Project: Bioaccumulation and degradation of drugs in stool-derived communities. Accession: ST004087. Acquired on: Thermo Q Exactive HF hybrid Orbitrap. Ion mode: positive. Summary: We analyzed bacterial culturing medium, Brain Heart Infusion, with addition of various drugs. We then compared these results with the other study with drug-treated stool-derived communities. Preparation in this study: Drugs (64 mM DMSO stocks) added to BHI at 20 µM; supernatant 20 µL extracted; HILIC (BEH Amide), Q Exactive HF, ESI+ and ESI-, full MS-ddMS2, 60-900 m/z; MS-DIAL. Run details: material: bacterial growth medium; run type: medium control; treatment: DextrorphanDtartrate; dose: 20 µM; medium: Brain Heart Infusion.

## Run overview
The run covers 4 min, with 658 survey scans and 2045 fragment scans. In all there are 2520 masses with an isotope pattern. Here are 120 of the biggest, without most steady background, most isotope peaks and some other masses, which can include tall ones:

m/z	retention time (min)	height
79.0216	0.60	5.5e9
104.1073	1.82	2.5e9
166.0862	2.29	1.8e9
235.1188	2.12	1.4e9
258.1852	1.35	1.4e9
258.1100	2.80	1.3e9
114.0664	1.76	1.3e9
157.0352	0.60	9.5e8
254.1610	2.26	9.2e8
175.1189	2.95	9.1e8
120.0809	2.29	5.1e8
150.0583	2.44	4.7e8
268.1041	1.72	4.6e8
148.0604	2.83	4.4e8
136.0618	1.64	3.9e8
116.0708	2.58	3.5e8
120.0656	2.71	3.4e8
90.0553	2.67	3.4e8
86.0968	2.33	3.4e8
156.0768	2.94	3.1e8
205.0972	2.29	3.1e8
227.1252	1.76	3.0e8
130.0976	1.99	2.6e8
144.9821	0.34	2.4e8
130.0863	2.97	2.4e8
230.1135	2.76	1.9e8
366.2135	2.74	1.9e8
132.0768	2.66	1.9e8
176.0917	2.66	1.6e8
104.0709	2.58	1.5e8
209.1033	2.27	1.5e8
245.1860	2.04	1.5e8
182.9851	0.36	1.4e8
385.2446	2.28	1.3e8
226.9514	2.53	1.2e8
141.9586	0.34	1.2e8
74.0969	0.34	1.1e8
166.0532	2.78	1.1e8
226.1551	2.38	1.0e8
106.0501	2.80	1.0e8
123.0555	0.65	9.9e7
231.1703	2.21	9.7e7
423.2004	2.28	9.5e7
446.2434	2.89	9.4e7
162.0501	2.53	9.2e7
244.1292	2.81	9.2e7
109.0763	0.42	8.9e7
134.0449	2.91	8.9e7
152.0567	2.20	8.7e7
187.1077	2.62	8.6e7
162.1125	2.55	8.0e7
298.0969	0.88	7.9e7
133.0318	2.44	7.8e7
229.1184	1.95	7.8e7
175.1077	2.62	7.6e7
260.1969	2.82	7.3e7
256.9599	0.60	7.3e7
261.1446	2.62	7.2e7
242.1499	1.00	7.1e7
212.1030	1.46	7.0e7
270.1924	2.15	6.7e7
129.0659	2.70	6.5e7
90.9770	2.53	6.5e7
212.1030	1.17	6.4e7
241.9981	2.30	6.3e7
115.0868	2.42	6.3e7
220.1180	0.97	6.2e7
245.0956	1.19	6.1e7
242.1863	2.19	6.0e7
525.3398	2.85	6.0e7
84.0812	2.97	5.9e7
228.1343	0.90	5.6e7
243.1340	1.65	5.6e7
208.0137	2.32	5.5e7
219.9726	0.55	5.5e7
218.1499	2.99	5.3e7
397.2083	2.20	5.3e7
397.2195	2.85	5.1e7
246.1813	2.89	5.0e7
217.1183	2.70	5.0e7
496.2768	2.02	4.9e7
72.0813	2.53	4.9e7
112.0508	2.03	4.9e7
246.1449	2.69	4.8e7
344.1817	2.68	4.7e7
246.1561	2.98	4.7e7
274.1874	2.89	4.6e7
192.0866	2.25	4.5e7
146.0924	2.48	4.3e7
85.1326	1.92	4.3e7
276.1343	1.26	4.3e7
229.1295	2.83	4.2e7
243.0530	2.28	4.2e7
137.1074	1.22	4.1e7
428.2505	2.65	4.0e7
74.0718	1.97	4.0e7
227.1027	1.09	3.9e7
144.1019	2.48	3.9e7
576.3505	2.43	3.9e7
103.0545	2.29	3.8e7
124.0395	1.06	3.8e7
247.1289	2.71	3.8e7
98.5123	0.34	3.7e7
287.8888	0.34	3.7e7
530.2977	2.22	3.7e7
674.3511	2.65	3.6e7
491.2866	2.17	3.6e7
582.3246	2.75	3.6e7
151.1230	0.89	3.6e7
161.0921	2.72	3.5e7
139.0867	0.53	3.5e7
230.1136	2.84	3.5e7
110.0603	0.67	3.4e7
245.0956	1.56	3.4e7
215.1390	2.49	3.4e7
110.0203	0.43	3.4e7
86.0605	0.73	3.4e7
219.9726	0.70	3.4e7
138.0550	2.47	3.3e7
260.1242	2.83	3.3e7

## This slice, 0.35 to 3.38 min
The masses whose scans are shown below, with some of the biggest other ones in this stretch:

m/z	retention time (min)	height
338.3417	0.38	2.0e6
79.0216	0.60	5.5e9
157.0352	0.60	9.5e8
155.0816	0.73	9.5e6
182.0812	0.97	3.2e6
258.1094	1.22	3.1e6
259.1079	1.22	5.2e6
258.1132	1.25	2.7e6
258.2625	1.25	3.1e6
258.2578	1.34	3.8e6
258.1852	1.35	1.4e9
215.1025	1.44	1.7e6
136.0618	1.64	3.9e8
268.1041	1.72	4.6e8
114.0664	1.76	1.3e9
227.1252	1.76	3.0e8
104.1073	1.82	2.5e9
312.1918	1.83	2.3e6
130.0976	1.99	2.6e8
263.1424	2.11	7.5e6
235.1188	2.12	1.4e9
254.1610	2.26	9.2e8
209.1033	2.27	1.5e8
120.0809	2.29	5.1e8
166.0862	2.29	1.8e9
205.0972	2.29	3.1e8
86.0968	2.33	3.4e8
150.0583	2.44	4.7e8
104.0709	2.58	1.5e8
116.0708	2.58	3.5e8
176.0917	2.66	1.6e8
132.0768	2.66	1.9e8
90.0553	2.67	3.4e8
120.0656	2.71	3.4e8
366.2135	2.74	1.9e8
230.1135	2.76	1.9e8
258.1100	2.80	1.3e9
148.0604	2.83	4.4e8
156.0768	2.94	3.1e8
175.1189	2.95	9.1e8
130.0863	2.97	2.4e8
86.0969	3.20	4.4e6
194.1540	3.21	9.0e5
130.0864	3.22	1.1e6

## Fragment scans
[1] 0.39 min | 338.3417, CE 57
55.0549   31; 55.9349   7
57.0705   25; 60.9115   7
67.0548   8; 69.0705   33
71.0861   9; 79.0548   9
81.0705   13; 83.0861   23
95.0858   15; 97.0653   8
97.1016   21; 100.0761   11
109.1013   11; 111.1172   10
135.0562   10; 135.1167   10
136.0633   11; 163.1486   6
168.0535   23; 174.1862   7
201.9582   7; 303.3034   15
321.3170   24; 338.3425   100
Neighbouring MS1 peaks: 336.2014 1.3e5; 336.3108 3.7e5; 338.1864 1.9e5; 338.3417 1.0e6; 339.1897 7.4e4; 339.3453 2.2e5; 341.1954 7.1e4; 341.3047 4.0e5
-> Ion formula C22H44NO+; adduct and structure open.
Peaks: 55.0549 C4H7+; 57.0705 C4H9+; 67.0548 C5H7+; 69.0705 C5H9+; 71.0861 C5H11+; 79.0548 C6H7+; 81.0705 C6H9+; 83.0861 C6H11+; 95.0858 C7H11+; 97.0653 C6H9O+; 97.1016 C7H13+; 100.0761 C5H10NO+; 109.1013 C8H13+; 111.1172 C8H15+; 135.1167 C10H15+; 163.1486 C12H19+; 174.1862 C10H24NO+; 321.3170 C22H41O+ loss of NH3; 338.3425 C22H44NO+ (precursor)

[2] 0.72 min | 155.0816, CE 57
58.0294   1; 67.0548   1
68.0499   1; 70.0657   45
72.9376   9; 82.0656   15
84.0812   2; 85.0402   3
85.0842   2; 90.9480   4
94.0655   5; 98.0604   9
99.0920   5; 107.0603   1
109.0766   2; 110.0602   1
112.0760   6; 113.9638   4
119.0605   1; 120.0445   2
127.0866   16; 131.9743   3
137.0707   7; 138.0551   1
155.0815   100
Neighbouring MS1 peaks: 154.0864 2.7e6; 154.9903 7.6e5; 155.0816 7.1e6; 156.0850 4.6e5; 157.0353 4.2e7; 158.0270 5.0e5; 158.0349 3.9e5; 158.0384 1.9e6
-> Ion formula C7H11N2O2+; adduct and structure open.
Peaks: 70.0657 C4H8N+ loss of C3H3NO2; 82.0656 C5H8N+ loss of C2H3NO2; 84.0812 C5H10N+ loss of C2HNO2; 85.0402 C3H5N2O+ loss of C4H6O; 94.0655 C6H8N+ loss of CH3NO2; 98.0604 C5H8NO+ loss of C2H3NO; 99.0920 C5H11N2+ loss of C2O2; 109.0766 C6H9N2+ loss of CH2O2; 112.0760 C6H10NO+ loss of HNCO; 120.0445 C7H6NO+ loss of H2O + NH3; 127.0866 C6H11N2O+ loss of CO; 137.0707 C7H9N2O+ loss of H2O; 155.0815 C7H11N2O2+ (precursor)

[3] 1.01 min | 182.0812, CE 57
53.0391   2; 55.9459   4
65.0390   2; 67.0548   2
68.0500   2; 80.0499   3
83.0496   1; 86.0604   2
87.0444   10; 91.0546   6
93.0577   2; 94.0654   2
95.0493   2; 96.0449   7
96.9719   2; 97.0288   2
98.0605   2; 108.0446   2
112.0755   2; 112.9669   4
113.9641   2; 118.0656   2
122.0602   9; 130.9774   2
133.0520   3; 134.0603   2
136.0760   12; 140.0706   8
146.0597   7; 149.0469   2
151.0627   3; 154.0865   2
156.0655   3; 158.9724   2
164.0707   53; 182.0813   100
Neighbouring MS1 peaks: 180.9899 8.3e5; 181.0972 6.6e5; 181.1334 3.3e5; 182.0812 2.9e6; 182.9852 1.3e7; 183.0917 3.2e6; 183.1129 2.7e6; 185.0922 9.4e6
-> Likely formula C9H11NO3 ([M+H]+, ion C9H12NO3+).
Peaks: 65.0390 C5H5+; 67.0548 C5H7+; 80.0499 C5H6N+; 86.0604 C4H8NO+ loss of C5H4O2; 87.0444 C4H7O2+ loss of C5H5NO; 91.0546 C7H7+ loss of C2H5NO3; 94.0654 C6H8N+ loss of C3H4O3; 96.0449 C5H6NO+ loss of C4H6O2; 108.0446 C6H6NO+ loss of C3H6O2; 122.0602 C7H8NO+ loss of C2H4O2; 134.0603 C8H8NO+ loss of CH4O2; 136.0760 C8H10NO+ loss of CH2O2; 140.0706 C7H10NO2+ loss of C2H2O; 146.0597 C9H8NO+ loss of 2 H2O; 156.0655 C7H10NO3+ loss of C2H2; 164.0707 C9H10NO2+ loss of H2O; 182.0813 C9H12NO3+ (precursor)

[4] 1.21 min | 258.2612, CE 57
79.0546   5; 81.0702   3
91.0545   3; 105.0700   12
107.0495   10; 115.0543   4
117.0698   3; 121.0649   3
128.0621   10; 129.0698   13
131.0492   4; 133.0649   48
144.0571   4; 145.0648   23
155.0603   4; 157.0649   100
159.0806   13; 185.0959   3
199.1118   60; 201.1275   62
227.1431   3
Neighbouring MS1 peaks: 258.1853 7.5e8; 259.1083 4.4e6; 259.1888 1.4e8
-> Unassigned. The spectrum may be mixed.

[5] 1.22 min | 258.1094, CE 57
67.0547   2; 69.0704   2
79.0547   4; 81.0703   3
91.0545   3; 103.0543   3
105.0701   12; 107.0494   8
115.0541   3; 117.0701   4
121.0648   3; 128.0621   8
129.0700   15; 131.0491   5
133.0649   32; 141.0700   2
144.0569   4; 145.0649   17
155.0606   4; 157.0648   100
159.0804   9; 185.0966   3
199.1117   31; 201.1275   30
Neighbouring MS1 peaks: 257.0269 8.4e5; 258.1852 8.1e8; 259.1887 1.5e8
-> By mass alone: 159.0804 C11H11O+, 145.0649 C10H9O+, 129.0700 C10H9+, 107.0494 C7H7O+, 105.0701 C8H9+. The spectrum may be mixed.

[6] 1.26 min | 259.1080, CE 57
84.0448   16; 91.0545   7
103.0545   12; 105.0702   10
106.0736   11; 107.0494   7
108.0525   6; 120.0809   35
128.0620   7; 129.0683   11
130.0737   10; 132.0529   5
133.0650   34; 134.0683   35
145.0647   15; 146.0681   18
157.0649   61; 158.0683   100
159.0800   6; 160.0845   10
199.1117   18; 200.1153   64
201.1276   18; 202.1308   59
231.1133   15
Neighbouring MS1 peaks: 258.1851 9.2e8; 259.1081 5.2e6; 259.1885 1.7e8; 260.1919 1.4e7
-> Ion formula C14H15N2O3+; adduct and structure open. This ion alone may not settle the call.
Peaks: 84.0448 C4H6NO+; 91.0545 C7H7+; 103.0545 C8H7+; 105.0702 C8H9+; 107.0494 C7H7O+; 120.0809 C8H10N+; 133.0650 C9H9O+; 145.0647 C10H9O+; 157.0649 C11H9O+; 159.0800 C11H11O+; 231.1133 C13H15N2O2+ loss of CO

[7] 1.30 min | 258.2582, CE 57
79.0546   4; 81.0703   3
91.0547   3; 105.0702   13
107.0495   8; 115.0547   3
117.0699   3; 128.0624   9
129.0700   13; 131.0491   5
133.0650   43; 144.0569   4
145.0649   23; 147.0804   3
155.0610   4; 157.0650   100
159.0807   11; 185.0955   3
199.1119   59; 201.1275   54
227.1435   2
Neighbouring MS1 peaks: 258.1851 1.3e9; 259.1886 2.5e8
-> No annotation. The spectrum may be mixed.

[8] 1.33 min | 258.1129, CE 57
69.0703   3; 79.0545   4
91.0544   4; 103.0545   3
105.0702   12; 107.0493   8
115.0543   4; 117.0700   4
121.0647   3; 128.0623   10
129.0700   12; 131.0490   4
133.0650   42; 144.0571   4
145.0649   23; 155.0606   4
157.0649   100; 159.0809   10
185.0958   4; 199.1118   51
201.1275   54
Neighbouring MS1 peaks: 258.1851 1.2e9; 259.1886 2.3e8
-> Ion formula C15H16NO3+; adduct and structure open. This scan alone may not settle the call. The spectrum may be mixed.
Peaks: 91.0544 C7H7+; 105.0702 C8H9+; 107.0493 C7H7O+; 129.0700 C10H9+; 131.0490 C9H7O+; 133.0650 C9H9O+; 145.0649 C10H9O+; 157.0649 C11H9O+; 159.0809 C11H11O+ loss of C4H5NO2; 199.1118 C14H15O+ loss of CHNO2

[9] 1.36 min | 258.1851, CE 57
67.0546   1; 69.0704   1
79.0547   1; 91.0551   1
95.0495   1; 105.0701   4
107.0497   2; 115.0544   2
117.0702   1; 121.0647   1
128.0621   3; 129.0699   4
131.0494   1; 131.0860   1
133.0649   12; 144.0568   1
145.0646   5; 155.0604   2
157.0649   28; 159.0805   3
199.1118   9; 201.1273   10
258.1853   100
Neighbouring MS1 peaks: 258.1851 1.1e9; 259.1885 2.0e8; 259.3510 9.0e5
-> Ion formula C17H24NO+; adduct and structure open. Likely class: Morphinans.
Peaks: 105.0701 C8H9+; 107.0497 C7H7O+; 115.0544 C9H7+; 128.0621 C10H8+•; 129.0699 C10H9+; 131.0494 C9H7O+; 133.0649 C9H9O+; 145.0646 C10H9O+; 157.0649 C11H9O+; 159.0805 C11H11O+ loss of C6H13N; 199.1118 C14H15O+ loss of C3H9N; 201.1273 C14H17O+ loss of C3H7N; 258.1853 C17H24NO+ (precursor)

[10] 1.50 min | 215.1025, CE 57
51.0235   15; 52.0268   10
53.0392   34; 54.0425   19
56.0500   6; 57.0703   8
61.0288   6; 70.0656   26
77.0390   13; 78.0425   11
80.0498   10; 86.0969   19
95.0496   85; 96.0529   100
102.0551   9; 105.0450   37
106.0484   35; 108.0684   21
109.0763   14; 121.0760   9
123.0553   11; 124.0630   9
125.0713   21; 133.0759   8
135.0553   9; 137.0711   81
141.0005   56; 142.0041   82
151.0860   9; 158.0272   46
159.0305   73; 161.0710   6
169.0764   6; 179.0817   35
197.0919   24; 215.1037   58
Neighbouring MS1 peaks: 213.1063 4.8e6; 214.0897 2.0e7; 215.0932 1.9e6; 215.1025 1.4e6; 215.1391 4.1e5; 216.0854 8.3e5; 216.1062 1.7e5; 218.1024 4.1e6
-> Likely formula C9H14N2O4 ([M+H]+, ion C9H15N2O4+). Likely class: Diazines. The spectrum may be mixed.
Chance of each structure for C9H14N2O4 [M+H]+: 1-(5-methylpyrazin-2-yl)butane-1,2,3,4-tetrol, Cc1cnc(C(O)C(O)C(O)CO)cn1 (0.13); 1-(6-methylpyrazin-2-yl)butane-1,2,3,4-tetrol, Cc1cncc(C(O)C(O)C(O)CO)n1 (0.10); other (0.77)
Peaks: 51.0235 C4H3+; 53.0392 C4H5+; 57.0703 C4H9+; 61.0288 C2H5O2+; 70.0656 C4H8N+; 77.0390 C6H5+; 80.0498 C5H6N+; 86.0969 C5H12N+; 95.0496 C6H7O+; 102.0551 C4H8NO2+; 105.0450 C6H5N2+; 108.0684 C6H8N2+•; 109.0763 C6H9N2+; 121.0760 C7H9N2+ loss of C2H6O4; 123.0553 C6H7N2O+ loss of C3H8O3; 125.0713 C6H9N2O+ loss of C3H6O3; 133.0759 C8H9N2+; 135.0553 C7H7N2O+; 137.0711 C7H9N2O+ loss of C2H6O3; 161.0710 C9H9N2O+ loss of 3 H2O; 179.0817 C9H11N2O2+ loss of 2 H2O; 197.0919 C9H13N2O3+ loss of H2O; 215.1037 C9H15N2O4+ (precursor)

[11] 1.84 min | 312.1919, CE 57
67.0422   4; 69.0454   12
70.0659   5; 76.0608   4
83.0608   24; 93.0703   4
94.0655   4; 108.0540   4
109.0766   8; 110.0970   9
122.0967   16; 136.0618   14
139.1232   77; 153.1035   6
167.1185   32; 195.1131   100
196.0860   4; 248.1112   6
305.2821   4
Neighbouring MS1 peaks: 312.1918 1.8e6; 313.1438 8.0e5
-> Formula C15H25N3O4 ([M+H]+), rings plus double bonds: 5. No structure assigned.
Peaks: 69.0454 C3H5N2+; 70.0659 C4H8N+; 83.0608 C4H7N2+; 109.0766 C6H9N2+; 110.0970 C7H12N+; 122.0967 C8H12N+; 139.1232 C8H15N2+; 153.1035 C8H13N2O+; 167.1185 C9H15N2O+; 195.1131 C10H15N2O2+

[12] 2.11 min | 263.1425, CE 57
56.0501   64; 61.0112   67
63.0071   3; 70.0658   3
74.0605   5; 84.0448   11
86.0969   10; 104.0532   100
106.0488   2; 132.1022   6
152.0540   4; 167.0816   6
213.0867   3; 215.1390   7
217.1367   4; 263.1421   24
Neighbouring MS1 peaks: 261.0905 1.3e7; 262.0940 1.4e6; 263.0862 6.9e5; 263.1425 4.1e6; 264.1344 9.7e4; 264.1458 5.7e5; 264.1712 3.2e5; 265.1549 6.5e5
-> Likely formula C11H22N2O3S ([M+H]+, ion C11H23N2O3S+). Likely class: Carboxylic acids and derivatives.
Peaks: 56.0501 C3H6N+; 61.0112 C2H5S+; 74.0605 C3H8NO+; 84.0448 C4H6NO+; 86.0969 C5H12N+; 104.0532 C4H10NS+; 132.1022 C6H14NO2+; 152.0540 C8H10NS+; 167.0816 C8H11N2O2+; 215.1390 C10H19N2O3+ loss of CH4S; 217.1367 C10H21N2OS+ loss of CH2O2; 263.1421 C11H23N2O3S+ (precursor)

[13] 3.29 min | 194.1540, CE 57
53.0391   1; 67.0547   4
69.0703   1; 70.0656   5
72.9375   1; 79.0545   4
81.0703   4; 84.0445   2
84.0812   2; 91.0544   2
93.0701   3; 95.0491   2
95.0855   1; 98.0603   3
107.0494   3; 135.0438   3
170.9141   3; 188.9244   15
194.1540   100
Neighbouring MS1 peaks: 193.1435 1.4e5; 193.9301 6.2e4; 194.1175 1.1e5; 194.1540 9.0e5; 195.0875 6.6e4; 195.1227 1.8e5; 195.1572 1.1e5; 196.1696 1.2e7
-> Ion formula C12H20NO+; adduct and structure open.
Peaks: 53.0391 C4H5+; 67.0547 C5H7+; 69.0703 C5H9+; 70.0656 C4H8N+; 79.0545 C6H7+; 81.0703 C6H9+; 84.0445 C4H6NO+; 84.0812 C5H10N+; 91.0544 C7H7+; 93.0701 C7H9+; 95.0491 C6H7O+ loss of C6H13N; 95.0855 C7H11+ loss of C5H9NO; 98.0603 C5H8NO+ loss of C7H12; 107.0494 C7H7O+ loss of C5H13N; 194.1540 C12H20NO+ (precursor)

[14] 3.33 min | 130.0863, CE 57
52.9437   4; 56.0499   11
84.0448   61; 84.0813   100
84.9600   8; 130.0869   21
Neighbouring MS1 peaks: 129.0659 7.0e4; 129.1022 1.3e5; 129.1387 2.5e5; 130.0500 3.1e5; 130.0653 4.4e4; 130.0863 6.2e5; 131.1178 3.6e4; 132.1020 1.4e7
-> [M+H]+ of C6H11NO2; best candidate, uncertain: Pipecolic acid, O=C(O)C1CCCCN1. Likely class: Carboxylic acids and derivatives.
Chance of each structure for C6H11NO2 [M+H]+: Pipecolic acid, O=C(O)C1CCCCN1 (0.70); other (0.30)
Peaks: 56.0499 C3H6N+ loss of C3H6O2; 84.0448 C4H6NO+ loss of C2H6O; 84.0813 C5H10N+ loss of CH2O2; 130.0869 C6H12NO2+ (precursor)

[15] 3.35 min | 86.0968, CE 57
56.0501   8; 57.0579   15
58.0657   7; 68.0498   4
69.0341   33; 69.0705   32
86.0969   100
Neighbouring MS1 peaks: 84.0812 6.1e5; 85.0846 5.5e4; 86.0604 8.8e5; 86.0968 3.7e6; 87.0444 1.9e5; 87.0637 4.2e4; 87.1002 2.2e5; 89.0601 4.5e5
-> Likely formula C5H11N ([M+H]+, ion C5H12N+).
Chance of each structure for C5H11N [M+H]+: pentan-2-imine, CCCC(C)=N (0.15); Piperidine, C1CCNCC1 (0.10); other (0.75)
Peaks: 56.0501 C3H6N+ loss of C2H6; 58.0657 C3H8N+ loss of C2H4; 69.0705 C5H9+ loss of NH3; 86.0969 C5H12N+ (precursor)

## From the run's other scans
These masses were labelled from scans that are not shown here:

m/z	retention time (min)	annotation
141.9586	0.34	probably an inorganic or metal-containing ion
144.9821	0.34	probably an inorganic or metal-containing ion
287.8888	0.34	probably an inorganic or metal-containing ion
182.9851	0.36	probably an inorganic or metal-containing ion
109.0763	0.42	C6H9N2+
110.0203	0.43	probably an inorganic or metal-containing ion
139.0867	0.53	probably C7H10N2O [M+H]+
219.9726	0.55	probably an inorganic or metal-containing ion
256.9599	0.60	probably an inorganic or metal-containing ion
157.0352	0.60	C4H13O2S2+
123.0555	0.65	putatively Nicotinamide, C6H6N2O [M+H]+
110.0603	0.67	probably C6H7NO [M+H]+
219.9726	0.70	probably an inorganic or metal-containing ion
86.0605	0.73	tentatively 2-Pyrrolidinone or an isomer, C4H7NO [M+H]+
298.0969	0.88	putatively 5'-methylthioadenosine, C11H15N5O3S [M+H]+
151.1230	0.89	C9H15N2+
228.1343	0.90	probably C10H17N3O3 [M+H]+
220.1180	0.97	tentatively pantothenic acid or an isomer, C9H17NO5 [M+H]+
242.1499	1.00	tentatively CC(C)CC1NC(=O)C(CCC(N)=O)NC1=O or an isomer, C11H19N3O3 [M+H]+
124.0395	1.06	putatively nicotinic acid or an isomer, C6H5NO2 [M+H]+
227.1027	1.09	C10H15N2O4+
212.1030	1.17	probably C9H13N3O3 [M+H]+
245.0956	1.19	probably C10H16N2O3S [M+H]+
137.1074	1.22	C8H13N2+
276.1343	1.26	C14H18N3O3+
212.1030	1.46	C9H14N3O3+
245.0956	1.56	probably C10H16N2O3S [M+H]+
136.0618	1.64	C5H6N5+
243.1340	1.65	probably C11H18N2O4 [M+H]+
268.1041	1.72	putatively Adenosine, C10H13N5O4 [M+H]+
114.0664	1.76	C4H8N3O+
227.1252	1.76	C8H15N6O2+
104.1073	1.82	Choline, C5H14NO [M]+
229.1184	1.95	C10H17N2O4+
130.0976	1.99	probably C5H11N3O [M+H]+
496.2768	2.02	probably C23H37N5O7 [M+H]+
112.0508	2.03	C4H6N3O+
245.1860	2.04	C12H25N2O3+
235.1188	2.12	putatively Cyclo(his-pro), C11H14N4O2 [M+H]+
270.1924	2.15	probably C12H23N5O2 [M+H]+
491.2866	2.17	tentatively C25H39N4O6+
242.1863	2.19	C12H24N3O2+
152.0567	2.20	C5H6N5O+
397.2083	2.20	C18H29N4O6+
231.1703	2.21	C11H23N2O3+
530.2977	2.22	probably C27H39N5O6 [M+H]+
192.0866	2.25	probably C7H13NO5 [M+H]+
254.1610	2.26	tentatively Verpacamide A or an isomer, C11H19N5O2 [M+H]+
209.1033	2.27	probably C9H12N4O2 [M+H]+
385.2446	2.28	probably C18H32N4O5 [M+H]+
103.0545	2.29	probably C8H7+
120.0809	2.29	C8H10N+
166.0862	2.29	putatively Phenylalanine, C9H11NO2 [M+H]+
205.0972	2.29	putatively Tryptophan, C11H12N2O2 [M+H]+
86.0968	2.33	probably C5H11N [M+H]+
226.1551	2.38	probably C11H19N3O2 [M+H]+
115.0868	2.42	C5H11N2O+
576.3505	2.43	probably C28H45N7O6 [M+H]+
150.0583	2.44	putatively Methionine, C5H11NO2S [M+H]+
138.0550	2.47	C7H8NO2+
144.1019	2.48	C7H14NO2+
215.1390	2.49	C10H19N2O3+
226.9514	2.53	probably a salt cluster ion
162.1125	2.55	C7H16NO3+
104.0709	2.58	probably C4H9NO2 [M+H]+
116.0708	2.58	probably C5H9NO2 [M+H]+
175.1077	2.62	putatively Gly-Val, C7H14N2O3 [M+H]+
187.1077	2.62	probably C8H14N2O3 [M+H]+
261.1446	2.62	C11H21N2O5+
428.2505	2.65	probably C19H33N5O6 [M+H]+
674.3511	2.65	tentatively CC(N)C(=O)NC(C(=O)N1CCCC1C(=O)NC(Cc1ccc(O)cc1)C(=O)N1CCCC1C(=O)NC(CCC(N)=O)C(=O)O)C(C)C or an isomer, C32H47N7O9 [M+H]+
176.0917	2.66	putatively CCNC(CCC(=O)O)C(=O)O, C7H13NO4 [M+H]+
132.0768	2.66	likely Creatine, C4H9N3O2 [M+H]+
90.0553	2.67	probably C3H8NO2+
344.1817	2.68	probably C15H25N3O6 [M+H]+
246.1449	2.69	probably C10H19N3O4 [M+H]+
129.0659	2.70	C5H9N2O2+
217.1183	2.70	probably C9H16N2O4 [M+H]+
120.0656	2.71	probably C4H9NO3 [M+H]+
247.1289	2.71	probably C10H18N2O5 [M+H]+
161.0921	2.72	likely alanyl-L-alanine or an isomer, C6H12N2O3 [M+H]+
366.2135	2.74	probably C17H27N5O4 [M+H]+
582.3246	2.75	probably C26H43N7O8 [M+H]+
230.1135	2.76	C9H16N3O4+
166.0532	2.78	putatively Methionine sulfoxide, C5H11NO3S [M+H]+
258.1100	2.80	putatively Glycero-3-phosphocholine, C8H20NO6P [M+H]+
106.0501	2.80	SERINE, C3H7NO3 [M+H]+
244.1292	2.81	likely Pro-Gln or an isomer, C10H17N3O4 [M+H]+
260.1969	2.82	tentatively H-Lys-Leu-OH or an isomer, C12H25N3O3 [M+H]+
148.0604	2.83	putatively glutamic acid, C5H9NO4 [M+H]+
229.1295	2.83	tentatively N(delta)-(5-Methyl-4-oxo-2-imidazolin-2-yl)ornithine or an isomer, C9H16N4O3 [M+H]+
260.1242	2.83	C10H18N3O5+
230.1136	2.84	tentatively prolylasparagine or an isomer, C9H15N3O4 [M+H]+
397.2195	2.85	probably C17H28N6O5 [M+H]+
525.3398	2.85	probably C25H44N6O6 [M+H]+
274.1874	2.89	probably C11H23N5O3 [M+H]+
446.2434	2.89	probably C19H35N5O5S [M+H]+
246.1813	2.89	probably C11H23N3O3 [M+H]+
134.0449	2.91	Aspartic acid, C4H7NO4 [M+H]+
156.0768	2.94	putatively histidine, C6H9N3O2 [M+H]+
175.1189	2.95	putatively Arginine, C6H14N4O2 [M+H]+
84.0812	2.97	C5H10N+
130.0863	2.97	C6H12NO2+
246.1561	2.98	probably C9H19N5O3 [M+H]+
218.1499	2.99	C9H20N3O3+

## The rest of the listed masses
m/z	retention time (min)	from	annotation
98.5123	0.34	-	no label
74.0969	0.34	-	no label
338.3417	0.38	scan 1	C22H44NO+
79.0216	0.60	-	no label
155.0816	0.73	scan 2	C7H11N2O2+
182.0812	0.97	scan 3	probably C9H11NO3 [M+H]+
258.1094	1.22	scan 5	no label
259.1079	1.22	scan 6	probably C14H15N2O3+
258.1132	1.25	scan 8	probably C15H16NO3+ (the spectrum may be mixed)
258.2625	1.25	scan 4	no label
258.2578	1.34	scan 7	no label
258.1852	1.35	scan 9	C17H24NO+
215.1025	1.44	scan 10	probably C9H14N2O4 [M+H]+ (the spectrum may be mixed)
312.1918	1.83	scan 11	probably C15H25N3O4 [M+H]+
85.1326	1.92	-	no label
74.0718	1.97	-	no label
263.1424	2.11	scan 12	probably C11H22N2O3S [M+H]+
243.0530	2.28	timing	probably [M+K]+ of the molecule that gives 205.0972 (putatively Tryptophan)
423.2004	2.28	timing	probably [M+K]+ of the molecule that gives 385.2446 (C18H32N4O5)
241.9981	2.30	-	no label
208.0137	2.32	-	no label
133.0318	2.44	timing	probably [M+H-NH3]+ of the molecule that gives 150.0583 (putatively Methionine)
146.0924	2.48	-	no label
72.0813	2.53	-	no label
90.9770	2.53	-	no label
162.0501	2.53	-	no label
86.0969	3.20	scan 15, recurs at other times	probably C5H11N [M+H]+ (perhaps background, or a peak's tail)
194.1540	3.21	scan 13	C12H20NO+
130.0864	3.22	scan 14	tentatively Pipecolic acid, C6H11NO2 [M+H]+

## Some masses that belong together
- At 2.28 min, 2 masses probably come from one molecule, C18H32N4O5: 385.2446 [M+H]+ and 423.2004 [M+K]+.
- At 2.29 min, 2 masses probably come from one molecule, putatively Tryptophan (C11H12N2O2): 205.0972 [M+H]+ and 243.0530 [M+K]+.
- At 2.44 min, 2 masses probably come from one molecule, putatively Methionine (C5H11NO2S): 150.0583 [M+H]+ and 133.0318 [M+H-NH3]+.